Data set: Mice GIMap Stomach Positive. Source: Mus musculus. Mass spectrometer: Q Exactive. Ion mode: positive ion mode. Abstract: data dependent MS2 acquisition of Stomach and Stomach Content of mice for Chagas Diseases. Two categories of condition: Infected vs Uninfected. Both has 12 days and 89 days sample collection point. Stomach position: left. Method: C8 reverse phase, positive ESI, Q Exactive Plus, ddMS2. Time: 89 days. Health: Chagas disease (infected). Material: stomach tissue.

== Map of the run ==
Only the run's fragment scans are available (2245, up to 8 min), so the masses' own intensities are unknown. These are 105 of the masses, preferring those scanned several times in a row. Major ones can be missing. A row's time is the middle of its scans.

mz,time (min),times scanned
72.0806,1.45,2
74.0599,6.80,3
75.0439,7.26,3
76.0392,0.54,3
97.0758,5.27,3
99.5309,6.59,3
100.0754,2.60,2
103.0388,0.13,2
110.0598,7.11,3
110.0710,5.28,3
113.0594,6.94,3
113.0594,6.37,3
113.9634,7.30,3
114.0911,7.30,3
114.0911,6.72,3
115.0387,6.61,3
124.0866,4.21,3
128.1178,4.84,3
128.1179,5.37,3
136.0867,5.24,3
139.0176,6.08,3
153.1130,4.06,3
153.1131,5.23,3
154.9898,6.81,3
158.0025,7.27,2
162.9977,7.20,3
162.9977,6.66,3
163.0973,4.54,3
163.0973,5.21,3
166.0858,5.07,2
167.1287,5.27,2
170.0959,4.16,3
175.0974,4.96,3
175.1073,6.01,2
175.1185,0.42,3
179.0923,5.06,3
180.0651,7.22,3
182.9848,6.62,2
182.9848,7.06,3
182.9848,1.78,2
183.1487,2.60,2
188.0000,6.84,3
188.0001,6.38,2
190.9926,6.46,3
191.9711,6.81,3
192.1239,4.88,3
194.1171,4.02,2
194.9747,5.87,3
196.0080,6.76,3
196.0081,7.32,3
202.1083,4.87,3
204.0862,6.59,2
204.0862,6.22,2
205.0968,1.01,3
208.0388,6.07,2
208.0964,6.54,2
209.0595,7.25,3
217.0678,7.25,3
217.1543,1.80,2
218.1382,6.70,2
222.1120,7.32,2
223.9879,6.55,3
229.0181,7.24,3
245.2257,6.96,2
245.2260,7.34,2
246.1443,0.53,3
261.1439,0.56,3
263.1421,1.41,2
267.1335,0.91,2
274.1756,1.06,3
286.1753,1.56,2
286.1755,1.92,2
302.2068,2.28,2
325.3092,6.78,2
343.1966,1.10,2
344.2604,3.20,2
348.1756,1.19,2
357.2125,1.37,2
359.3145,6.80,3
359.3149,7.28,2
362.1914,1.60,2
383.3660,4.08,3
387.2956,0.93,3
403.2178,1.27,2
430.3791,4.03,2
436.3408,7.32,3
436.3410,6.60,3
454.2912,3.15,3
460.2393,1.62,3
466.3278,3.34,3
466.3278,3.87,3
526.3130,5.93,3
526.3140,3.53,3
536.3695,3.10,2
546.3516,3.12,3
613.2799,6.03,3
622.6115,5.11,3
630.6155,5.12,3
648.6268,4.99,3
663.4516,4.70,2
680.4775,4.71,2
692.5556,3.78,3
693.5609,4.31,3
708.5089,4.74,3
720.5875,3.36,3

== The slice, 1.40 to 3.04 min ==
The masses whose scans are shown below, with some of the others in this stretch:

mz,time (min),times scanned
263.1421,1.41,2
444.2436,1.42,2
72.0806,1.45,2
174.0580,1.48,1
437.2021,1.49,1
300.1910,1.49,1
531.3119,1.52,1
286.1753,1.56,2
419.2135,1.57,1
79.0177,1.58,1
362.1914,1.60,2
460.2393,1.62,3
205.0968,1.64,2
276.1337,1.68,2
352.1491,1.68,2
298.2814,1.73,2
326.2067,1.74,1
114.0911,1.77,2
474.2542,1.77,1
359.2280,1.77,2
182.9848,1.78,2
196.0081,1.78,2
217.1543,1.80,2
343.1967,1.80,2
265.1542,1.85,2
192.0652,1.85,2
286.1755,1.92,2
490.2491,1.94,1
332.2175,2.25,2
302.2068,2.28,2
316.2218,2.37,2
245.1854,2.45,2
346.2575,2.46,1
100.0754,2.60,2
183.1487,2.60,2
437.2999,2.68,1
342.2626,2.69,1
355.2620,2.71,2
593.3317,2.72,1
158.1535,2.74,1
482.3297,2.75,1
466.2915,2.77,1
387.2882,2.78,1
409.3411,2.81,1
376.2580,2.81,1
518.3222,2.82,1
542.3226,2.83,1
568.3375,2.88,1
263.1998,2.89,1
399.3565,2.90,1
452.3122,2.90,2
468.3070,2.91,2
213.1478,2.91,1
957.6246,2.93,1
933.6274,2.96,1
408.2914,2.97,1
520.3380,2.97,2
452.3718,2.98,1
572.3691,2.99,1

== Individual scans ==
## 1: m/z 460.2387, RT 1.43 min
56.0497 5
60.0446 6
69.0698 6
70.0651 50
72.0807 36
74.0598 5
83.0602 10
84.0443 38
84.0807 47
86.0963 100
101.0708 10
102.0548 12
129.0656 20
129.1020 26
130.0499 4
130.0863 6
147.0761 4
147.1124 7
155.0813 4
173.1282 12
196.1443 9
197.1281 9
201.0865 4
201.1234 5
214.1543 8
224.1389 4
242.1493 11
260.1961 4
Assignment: C19H34N5O8+; most likely C19H33N5O8 as [M+H]+. No structure assigned.
Peak formulas, by exact mass: 260.1961: C12H26N3O3+; 242.1493: C11H20N3O3+; 214.1543: C10H20N3O2+; 201.1234: C9H17N2O3+; 197.1281: C10H17N2O2+; 196.1443: C10H18N3O+; 173.1282: C8H17N2O2+; 147.1124: C6H15N2O2+; 130.0863: C6H12NO2+; 129.1020: C6H13N2O+; 129.0656: C5H9N2O2+; 102.0548: C4H8NO2+; 101.0708: C4H9N2O+; 86.0963: C5H12N+; 84.0807: C5H10N+; 84.0443: C4H6NO+; 83.0602: C4H7N2+; 74.0598: C3H8NO+; 72.0807: C4H10N+; 70.0651: C4H8N+; 69.0698: C5H9+; 60.0446: C2H6NO+; 56.0497: C3H6N+

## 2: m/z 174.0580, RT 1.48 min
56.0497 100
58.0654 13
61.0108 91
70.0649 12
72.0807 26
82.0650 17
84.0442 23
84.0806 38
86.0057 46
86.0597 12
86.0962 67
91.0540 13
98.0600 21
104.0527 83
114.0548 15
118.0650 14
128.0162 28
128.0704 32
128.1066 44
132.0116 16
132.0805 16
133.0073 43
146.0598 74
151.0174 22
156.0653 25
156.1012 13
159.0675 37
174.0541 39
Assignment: Ion formula C7H12NO2S+; adduct and structure open. Likely class: Carboxylic acids and derivatives.
Peak formulas, by exact mass: 132.0116: C4H6NO2S+; 128.0704: C6H10NO2+; 128.0162: C5H6NOS+; 114.0548: C5H8NO2+; 104.0527: C4H10NS+; 98.0600: C5H8NO+; 91.0540: C7H7+; 86.0962: C5H12N+; 86.0597: C4H8NO+; 86.0057: C3H4NS+; 84.0806: C5H10N+; 84.0442: C4H6NO+; 82.0650: C5H8N+; 72.0807: C4H10N+; 70.0649: C4H8N+; 61.0108: C2H5S+; 58.0654: C3H8N+; 56.0497: C3H6N+

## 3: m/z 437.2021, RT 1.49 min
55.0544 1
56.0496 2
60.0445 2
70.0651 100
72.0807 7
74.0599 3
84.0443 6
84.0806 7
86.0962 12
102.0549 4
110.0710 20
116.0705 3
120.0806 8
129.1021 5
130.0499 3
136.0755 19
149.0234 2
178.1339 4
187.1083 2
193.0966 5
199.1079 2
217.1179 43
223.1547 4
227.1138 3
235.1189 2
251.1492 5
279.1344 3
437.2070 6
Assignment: C20H29N4O7+; most likely C20H28N4O7 as [M+H]+. No structure assigned. Likely class: Polypeptides.
Chance of each structure for C20H28N4O7 [M+H]+: CC(O)C(NC(=O)C1CCCN1C(=O)C(Cc1ccc(O)cc1)NC(=O)CN)C(=O)O (in silico): 19%; something else: 81%
Peak formulas, by exact mass: 437.2070: C20H29N4O7+ precursor; 223.1547: C11H19N4O+; 217.1179: C9H17N2O4+; 193.0966: C10H13N2O2+; 136.0755: C8H10NO+; 129.1021: C6H13N2O+; 120.0806: C8H10N+; 110.0710: C5H8N3+; 86.0962: C5H12N+; 84.0806: C5H10N+; 84.0443: C4H6NO+; 72.0807: C4H10N+; 70.0651: C4H8N+

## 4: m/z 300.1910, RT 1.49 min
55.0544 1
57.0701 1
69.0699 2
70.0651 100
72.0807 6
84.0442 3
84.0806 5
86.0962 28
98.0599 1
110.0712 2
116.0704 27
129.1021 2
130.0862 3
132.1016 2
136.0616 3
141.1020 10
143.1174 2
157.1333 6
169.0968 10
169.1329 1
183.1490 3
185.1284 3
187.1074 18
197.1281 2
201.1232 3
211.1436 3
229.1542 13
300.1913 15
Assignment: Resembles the [M+H]+ spectrum of diprotin A (CCC(C)C(N)C(=O)N1CCCC1C(=O)NC(C(=O)O)C(C)CC, m/z 342.2387); the precursor differs by -C3H6. (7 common, 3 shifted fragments) Likely C14H25N3O4, observed as [M+H]+. Treat the relationship as a lead only.
Peak formulas, by exact mass: 300.1913: C14H26N3O4+ precursor; 229.1542: C11H21N2O3+; 211.1436: C11H19N2O2+; 187.1074: C8H15N2O3+; 183.1490: C10H19N2O+; 169.0968: C8H13N2O2+; 141.1020: C7H13N2O+; 132.1016: C6H14NO2+; 129.1021: C6H13N2O+; 116.0704: C5H10NO2+; 98.0599: C5H8NO+; 86.0962: C5H12N+; 84.0806: C5H10N+; 84.0442: C4H6NO+; 72.0807: C4H10N+; 70.0651: C4H8N+

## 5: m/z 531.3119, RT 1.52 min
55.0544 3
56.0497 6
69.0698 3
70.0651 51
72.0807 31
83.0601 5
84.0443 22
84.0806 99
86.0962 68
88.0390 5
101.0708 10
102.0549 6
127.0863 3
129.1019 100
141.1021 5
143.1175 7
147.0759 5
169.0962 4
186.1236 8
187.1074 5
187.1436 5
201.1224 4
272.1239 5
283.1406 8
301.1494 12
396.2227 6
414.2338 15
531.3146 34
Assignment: C23H43N6O8+; most likely C23H42N6O8 as [M+H]+. No structure assigned.
Peak formulas, by exact mass: 531.3146: C23H43N6O8+ precursor; 414.2338: C18H32N5O6+; 396.2227: C18H30N5O5+; 301.1494: C12H21N4O5+; 272.1239: C11H18N3O5+; 201.1224: C9H17N2O3+; 187.1436: C9H19N2O2+; 187.1074: C8H15N2O3+; 186.1236: C8H16N3O2+; 169.0962: C8H13N2O2+; 147.0759: C5H11N2O3+; 143.1175: C7H15N2O+; 141.1021: C7H13N2O+; 129.1019: C6H13N2O+; 102.0549: C4H8NO2+; 101.0708: C4H9N2O+; 88.0390: C3H6NO2+; 86.0962: C5H12N+; 84.0806: C5H10N+; 84.0443: C4H6NO+; 83.0601: C4H7N2+; 72.0807: C4H10N+; 70.0651: C4H8N+; 56.0497: C3H6N+

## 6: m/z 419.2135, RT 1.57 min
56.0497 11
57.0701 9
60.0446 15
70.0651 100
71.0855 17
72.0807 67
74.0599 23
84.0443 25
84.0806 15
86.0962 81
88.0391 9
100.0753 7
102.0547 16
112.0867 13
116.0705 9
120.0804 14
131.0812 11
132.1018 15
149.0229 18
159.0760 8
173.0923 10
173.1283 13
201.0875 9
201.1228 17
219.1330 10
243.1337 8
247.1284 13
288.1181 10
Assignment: C17H31N4O8+; most likely C17H30N4O8 as [M+H]+. No structure assigned.
Peak formulas, by exact mass: 288.1181: C11H18N3O6+; 247.1284: C10H19N2O5+; 243.1337: C11H19N2O4+; 219.1330: C9H19N2O4+; 201.1228: C9H17N2O3+; 201.0875: C8H13N2O4+; 173.1283: C8H17N2O2+; 173.0923: C7H13N2O3+; 159.0760: C6H11N2O3+; 149.0229: C8H5O3+; 132.1018: C6H14NO2+; 131.0812: C5H11N2O2+; 120.0804: C8H10N+; 116.0705: C5H10NO2+; 112.0867: C5H10N3+; 102.0547: C4H8NO2+; 100.0753: C5H10NO+; 88.0391: C3H6NO2+; 86.0962: C5H12N+; 84.0806: C5H10N+; 84.0443: C4H6NO+; 74.0599: C3H8NO+; 72.0807: C4H10N+; 71.0855: C5H11+; 70.0651: C4H8N+; 60.0446: C2H6NO+; 57.0701: C4H9+; 56.0497: C3H6N+

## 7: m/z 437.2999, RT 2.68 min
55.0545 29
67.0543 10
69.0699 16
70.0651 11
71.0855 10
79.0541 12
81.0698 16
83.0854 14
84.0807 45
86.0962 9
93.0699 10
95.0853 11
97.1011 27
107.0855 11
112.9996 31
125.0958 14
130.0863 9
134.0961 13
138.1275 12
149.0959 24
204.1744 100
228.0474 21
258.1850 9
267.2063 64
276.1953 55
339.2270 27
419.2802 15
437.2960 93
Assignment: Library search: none. Candidate ion formulas, none certain: C24H41N2O5+, score 0.60. If C24H41N2O5+: assigned ions: 339.2270 C18H31N2O4+, 276.1953 C17H26NO2+, 267.2063 C15H27N2O2+, 258.1850 C17H24NO+, 204.1744 C14H22N+, 149.0959 C10H13O+, 138.1275 C9H16N+, 134.0961 C9H12N+, 130.0863 C6H12NO2+, 125.0958 C8H13O+, 107.0855 C8H11+, 97.1011 C7H13+, 95.0853 C7H11+, 93.0699 C7H9+, 86.0962 C5H12N+, 84.0807 C5H10N+, 83.0854 C6H11+, 81.0698 C6H9+, 79.0541 C6H7+, 71.0855 C5H11+, 70.0651 C4H8N+, 69.0699 C5H9+, 67.0543 C5H7+, 55.0545 C4H7+.

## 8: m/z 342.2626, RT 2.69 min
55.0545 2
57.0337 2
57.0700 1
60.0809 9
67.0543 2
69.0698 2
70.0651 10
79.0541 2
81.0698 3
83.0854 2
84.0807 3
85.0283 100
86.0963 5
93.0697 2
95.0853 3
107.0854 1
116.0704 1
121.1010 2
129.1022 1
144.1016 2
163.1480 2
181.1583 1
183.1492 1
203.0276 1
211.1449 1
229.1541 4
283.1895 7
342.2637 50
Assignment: Lipid: CAR 12:1 (C19H35NO4, [M+H]+). Double-bond position and branching are not determined.
Peak formulas, by exact mass: 342.2637: C19H36NO4+ precursor; 283.1895: C16H27O4+; 86.0963: C5H12N+; 85.0283: C4H5O2+; 70.0651: C4H8N+; 60.0809: C3H10N+

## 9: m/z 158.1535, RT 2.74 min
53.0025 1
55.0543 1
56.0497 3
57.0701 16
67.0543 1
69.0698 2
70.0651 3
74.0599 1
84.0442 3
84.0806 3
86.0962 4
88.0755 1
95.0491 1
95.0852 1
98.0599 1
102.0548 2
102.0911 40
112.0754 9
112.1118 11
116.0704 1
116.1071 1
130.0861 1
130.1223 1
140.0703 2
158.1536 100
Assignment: C9H20NO+; most likely C9H19NO as [M+H]+. No structure assigned.
Peak formulas, by exact mass: 158.1536: C9H20NO+ precursor; 112.1118: C7H14N+; 102.0911: C5H12NO+; 86.0962: C5H12N+; 84.0806: C5H10N+; 70.0651: C4H8N+; 69.0698: C5H9+; 57.0701: C4H9+; 56.0497: C3H6N+

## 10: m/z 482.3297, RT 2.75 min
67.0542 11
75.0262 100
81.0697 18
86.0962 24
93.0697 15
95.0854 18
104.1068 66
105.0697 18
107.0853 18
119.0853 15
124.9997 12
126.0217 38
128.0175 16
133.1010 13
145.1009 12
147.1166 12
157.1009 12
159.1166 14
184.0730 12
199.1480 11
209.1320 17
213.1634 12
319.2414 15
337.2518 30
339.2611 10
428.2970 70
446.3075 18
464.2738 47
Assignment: [M+H]+ of C27H47NO4S; a weak lead is CSCCNC1CCC2(C)C(C1)CC(O)C1C2CC(O)C2(C)C(C(C)CCC(=O)O)CCC12 or something close to it.
Peak formulas, by exact mass: 446.3075: C27H44NO2S+; 428.2970: C27H42NOS+; 337.2518: C24H33O+; 319.2414: C24H31+; 213.1634: C16H21+; 209.1320: C16H17+; 199.1480: C15H19+; 159.1166: C12H15+; 157.1009: C12H13+; 147.1166: C11H15+; 145.1009: C11H13+; 133.1010: C10H13+; 126.0217: C2H8NO3S+; 119.0853: C9H11+; 107.0853: C8H11+; 105.0697: C8H9+; 104.1068: C5H14NO+; 95.0854: C7H11+; 93.0697: C7H9+; 86.0962: C5H12N+; 81.0697: C6H9+; 75.0262: C3H7S+; 67.0542: C5H7+

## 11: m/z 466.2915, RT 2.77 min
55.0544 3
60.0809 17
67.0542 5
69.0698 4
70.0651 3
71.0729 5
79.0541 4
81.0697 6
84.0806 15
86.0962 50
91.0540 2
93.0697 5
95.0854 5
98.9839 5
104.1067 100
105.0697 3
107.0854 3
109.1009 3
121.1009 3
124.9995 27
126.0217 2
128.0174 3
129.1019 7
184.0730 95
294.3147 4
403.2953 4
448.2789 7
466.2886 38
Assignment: [M+H]+ of LPC 14:1, C22H44NO7P (rule-based lipid annotation). Double-bond position and branching are not determined.
Peak formulas, by exact mass: 466.2886: C22H45NO7P+ precursor; 184.0730: C5H15NO4P+; 124.9995: C2H6O4P+; 104.1067: C5H14NO+; 98.9839: H4O4P+; 95.0854: C7H11+; 93.0697: C7H9+; 86.0962: C5H12N+; 84.0806: C5H10N+; 81.0697: C6H9+; 67.0542: C5H7+; 60.0809: C3H10N+

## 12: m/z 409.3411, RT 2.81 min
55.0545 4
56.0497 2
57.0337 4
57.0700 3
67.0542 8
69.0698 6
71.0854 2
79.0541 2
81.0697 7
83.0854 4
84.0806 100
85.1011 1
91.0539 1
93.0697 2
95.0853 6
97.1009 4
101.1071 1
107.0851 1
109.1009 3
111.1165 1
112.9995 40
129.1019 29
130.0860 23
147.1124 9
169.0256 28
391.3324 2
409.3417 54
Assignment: FA 18:2 amide of lysine, C24H44N2O3, [M+H]+ (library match). The chain is known only by its carbons and double bonds. Belongs to N-acyl amide.
Peak formulas, by exact mass: 409.3417: C24H45N2O3+ precursor; 391.3324: C24H43N2O2+; 147.1124: C6H15N2O2+; 130.0860: C6H12NO2+; 129.1019: C6H13N2O+; 109.1009: C8H13+; 107.0851: C8H11+; 101.1071: C5H13N2+; 97.1009: C7H13+; 95.0853: C7H11+; 93.0697: C7H9+; 91.0539: C7H7+; 84.0806: C5H10N+; 83.0854: C6H11+; 81.0697: C6H9+; 79.0541: C6H7+; 69.0698: C5H9+; 67.0542: C5H7+; 56.0497: C3H6N+; 55.0545: C4H7+

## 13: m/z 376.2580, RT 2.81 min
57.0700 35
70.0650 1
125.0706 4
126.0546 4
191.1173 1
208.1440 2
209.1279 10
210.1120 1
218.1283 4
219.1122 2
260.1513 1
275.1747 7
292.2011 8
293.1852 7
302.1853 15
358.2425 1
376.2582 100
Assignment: Ion formula C21H34N3O3+; adduct and structure open.
Peak formulas, by exact mass: 376.2582: C21H34N3O3+ precursor; 302.1853: C17H24N3O2+; 293.1852: C16H25N2O3+; 292.2011: C16H26N3O2+; 275.1747: C16H23N2O2+; 219.1122: C12H15N2O2+; 218.1283: C12H16N3O+; 209.1279: C11H17N2O2+; 208.1440: C11H18N3O+; 126.0546: C6H8NO2+; 125.0706: C6H9N2O+; 57.0700: C4H9+

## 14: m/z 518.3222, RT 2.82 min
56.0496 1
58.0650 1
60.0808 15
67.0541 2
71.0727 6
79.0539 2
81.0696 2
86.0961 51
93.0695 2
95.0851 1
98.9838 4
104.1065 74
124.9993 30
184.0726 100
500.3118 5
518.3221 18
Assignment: Ion formula C24H50NNaO7P+; adduct and structure open. This ion alone may not settle the call.
Peak formulas, by exact mass: 518.3221: C24H50NNaO7P+ precursor; 500.3118: C24H48NNaO6P+; 104.1065: C5H14NO+; 86.0961: C5H12N+; 60.0808: C3H10N+

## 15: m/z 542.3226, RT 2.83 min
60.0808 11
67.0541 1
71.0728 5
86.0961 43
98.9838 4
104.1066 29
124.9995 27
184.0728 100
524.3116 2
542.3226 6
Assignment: Fragments are those of a lysophosphatidylcholine. Mass fits LPC 20:5, C28H48NO7P, as [M+H]+. Double-bond position and branching are not determined.
Peak formulas, by exact mass: 542.3226: C28H49NO7P+ precursor; 184.0728: C5H15NO4P+; 124.9995: C2H6O4P+; 104.1066: C5H14NO+; 86.0961: C5H12N+; 60.0808: C3H10N+

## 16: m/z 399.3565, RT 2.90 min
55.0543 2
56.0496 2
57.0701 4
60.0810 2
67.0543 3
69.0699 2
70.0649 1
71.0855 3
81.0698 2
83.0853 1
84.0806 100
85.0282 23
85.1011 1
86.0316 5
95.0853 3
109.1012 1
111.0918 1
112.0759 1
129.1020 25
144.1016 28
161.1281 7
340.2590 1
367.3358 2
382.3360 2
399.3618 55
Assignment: Level 3: related to the [M+H]+ ion of Lys-C16:0, CCCCCCCCCCCCCCCC(=O)NC(CCCCN)C(=O)O, with +CH2 (+14.0157 Da). 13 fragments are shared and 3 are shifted. Likely C23H46N2O3, observed as [M+H]+. Most simply one more CH2 (methylated form or homolog), position undetermined. Treat the relationship as a lead only.
Peak formulas, by exact mass: 399.3618: C23H47N2O3+ precursor; 161.1281: C7H17N2O2+; 144.1016: C7H14NO2+; 129.1020: C6H13N2O+; 112.0759: C6H10NO+; 109.1012: C8H13+; 95.0853: C7H11+; 85.1011: C6H13+; 84.0806: C5H10N+; 83.0853: C6H11+; 81.0698: C6H9+; 71.0855: C5H11+; 70.0649: C4H8N+; 69.0699: C5H9+; 67.0543: C5H7+; 57.0701: C4H9+; 56.0496: C3H6N+

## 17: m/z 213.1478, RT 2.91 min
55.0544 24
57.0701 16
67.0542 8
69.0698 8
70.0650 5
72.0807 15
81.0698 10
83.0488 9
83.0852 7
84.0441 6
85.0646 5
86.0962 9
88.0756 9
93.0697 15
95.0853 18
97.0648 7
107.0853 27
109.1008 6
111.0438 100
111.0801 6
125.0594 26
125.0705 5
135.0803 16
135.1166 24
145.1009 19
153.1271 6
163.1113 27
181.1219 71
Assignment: Ion formula C12H21O3+; adduct and structure open.
Peak formulas, by exact mass: 181.1219: C11H17O2+; 163.1113: C11H15O+; 153.1271: C10H17O+; 145.1009: C11H13+; 135.1166: C10H15+; 135.0803: C9H11O+; 125.0594: C7H9O2+; 111.0801: C7H11O+; 111.0438: C6H7O2+; 109.1008: C8H13+; 107.0853: C8H11+; 97.0648: C6H9O+; 95.0853: C7H11+; 93.0697: C7H9+; 85.0646: C5H9O+; 83.0852: C6H11+; 83.0488: C5H7O+; 81.0698: C6H9+; 69.0698: C5H9+; 67.0542: C5H7+; 57.0701: C4H9+; 55.0544: C4H7+

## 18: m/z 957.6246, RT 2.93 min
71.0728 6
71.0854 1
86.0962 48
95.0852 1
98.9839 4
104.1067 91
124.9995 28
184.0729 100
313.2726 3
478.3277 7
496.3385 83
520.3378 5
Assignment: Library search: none. Formula: undetermined. By mass alone: 104.1067 C5H14NO+, 86.0962 C5H12N+.

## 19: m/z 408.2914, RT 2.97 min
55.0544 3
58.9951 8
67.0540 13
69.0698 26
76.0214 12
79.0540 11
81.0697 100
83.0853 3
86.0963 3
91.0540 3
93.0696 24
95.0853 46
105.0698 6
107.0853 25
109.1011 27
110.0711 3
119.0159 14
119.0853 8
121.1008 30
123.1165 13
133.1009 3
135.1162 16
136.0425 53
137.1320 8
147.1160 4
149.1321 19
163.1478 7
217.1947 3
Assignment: C24H42NO2S+; most likely C24H41NO2S as [M+H]+. No structure assigned. Likely class: Prenol lipids.
Chance of each structure for C24H41NO2S [M+H]+: COC(=O)C(N)CSCC=C(C)CCC=C(C)CCC=C(C)CCC=C(C)C: 37%; COC(=O)C(CS)NCC=C(C)CCC=C(C)CCC=C(C)CCC=C(C)C: 4%; COC(=O)C(N)CSC(C=C(C)CCC=C(C)C)CC=C(C)CCC=C(C)C: 3%; something else: 56%
Peak formulas, by exact mass: 163.1478: C12H19+; 149.1321: C11H17+; 147.1160: C11H15+; 137.1320: C10H17+; 136.0425: C4H10NO2S+; 135.1162: C10H15+; 123.1165: C9H15+; 121.1008: C9H13+; 119.0853: C9H11+; 119.0159: C4H7O2S+; 109.1011: C8H13+; 107.0853: C8H11+; 105.0698: C8H9+; 95.0853: C7H11+; 93.0696: C7H9+; 81.0697: C6H9+; 79.0540: C6H7+; 76.0214: C2H6NS+; 69.0698: C5H9+; 67.0540: C5H7+; 58.9951: C2H3S+

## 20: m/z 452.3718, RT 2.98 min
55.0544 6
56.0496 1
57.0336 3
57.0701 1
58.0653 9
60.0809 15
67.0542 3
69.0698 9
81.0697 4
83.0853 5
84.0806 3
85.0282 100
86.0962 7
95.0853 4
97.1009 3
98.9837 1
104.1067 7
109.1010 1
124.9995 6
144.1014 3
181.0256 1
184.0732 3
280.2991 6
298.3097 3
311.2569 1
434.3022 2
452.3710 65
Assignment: Ion formula C27H50NO4+; adduct and structure open.
Peak formulas, by exact mass: 452.3710: C27H50NO4+ precursor; 280.2991: C19H38N+; 104.1067: C5H14NO+; 86.0962: C5H12N+; 85.0282: C4H5O2+; 83.0853: C6H11+; 69.0698: C5H9+; 60.0809: C3H10N+; 58.0653: C3H8N+; 55.0544: C4H7+

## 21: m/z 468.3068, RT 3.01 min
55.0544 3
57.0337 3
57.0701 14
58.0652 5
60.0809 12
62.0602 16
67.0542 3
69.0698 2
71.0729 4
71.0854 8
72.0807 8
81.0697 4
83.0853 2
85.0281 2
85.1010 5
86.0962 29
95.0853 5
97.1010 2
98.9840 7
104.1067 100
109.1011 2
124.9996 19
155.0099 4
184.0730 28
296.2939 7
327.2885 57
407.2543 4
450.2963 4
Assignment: Ion formula C22H47NO7P+; adduct and structure open.
Peak formulas, by exact mass: 450.2963: C22H45NO6P+; 407.2543: C20H40O6P+; 327.2885: C20H39O3+; 296.2939: C19H38NO+; 184.0730: C5H15NO4P+; 124.9996: C2H6O4P+; 104.1067: C5H14NO+; 98.9840: H4O4P+; 95.0853: C7H11+; 86.0962: C5H12N+; 85.1010: C6H13+; 72.0807: C4H10N+; 71.0854: C5H11+; 62.0602: C2H8NO+; 60.0809: C3H10N+; 58.0652: C3H8N+; 57.0701: C4H9+

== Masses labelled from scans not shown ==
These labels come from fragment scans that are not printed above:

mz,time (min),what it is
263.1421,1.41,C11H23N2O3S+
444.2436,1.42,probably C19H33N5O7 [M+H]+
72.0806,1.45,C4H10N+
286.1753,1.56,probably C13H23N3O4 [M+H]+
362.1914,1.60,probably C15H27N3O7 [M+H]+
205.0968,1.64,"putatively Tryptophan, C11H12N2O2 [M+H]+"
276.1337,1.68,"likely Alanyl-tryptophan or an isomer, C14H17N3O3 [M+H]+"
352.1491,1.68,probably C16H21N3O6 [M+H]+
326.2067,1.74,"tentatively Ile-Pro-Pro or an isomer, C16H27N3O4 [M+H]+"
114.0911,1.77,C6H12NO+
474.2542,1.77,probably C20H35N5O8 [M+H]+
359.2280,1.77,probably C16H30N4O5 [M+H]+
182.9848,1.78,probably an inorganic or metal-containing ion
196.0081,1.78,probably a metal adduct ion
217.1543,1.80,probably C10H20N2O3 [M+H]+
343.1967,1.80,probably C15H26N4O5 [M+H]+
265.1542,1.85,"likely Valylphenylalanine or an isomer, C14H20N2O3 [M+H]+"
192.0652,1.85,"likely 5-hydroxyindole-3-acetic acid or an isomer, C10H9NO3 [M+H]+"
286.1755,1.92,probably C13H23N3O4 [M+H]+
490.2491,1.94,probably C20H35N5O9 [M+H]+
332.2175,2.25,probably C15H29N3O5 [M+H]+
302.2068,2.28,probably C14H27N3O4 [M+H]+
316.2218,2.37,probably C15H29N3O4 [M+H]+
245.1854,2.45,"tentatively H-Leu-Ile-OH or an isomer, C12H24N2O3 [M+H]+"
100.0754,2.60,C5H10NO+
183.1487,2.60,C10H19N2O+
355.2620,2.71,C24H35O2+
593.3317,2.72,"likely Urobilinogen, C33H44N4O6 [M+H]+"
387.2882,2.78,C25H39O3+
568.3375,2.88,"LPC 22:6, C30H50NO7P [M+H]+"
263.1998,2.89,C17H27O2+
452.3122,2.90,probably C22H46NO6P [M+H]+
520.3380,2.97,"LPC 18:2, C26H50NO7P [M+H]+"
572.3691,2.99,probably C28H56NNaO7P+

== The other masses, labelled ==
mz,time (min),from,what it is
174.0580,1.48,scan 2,C7H12NO2S+
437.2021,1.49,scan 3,probably C20H28N4O7 [M+H]+
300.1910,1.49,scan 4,probably C14H25N3O4 [M+H]+
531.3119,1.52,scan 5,probably C23H42N6O8 [M+H]+
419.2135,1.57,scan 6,probably C17H30N4O8 [M+H]+
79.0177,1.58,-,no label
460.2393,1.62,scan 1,probably C19H33N5O8 [M+H]+
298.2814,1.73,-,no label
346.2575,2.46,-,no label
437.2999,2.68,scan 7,no label
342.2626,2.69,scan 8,"CAR 12:1, C19H35NO4 [M+H]+"
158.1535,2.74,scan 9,probably C9H19NO [M+H]+
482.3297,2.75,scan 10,"tentatively CSCCNC1CCC2(C)C(C1)CC(O)C1C2CC(O)C2(C)C(C(C)CCC(=O)O)CCC12 or an isomer, C27H47NO4S [M+H]+"
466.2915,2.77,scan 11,"LPC 14:1, C22H44NO7P [M+H]+"
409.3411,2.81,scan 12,"putatively FA 18:2 amide of lysine, C24H44N2O3 [M+H]+"
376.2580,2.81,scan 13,C21H34N3O3+
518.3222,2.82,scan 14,probably C24H50NNaO7P+
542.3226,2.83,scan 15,"LPC 20:5, C28H48NO7P [M+H]+"
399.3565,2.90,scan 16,probably C23H46N2O3 [M+H]+
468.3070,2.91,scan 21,C22H47NO7P+
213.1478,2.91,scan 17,C12H21O3+
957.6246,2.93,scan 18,no label
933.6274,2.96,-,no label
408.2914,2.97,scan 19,probably C24H41NO2S [M+H]+
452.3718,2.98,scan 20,C27H50NO4+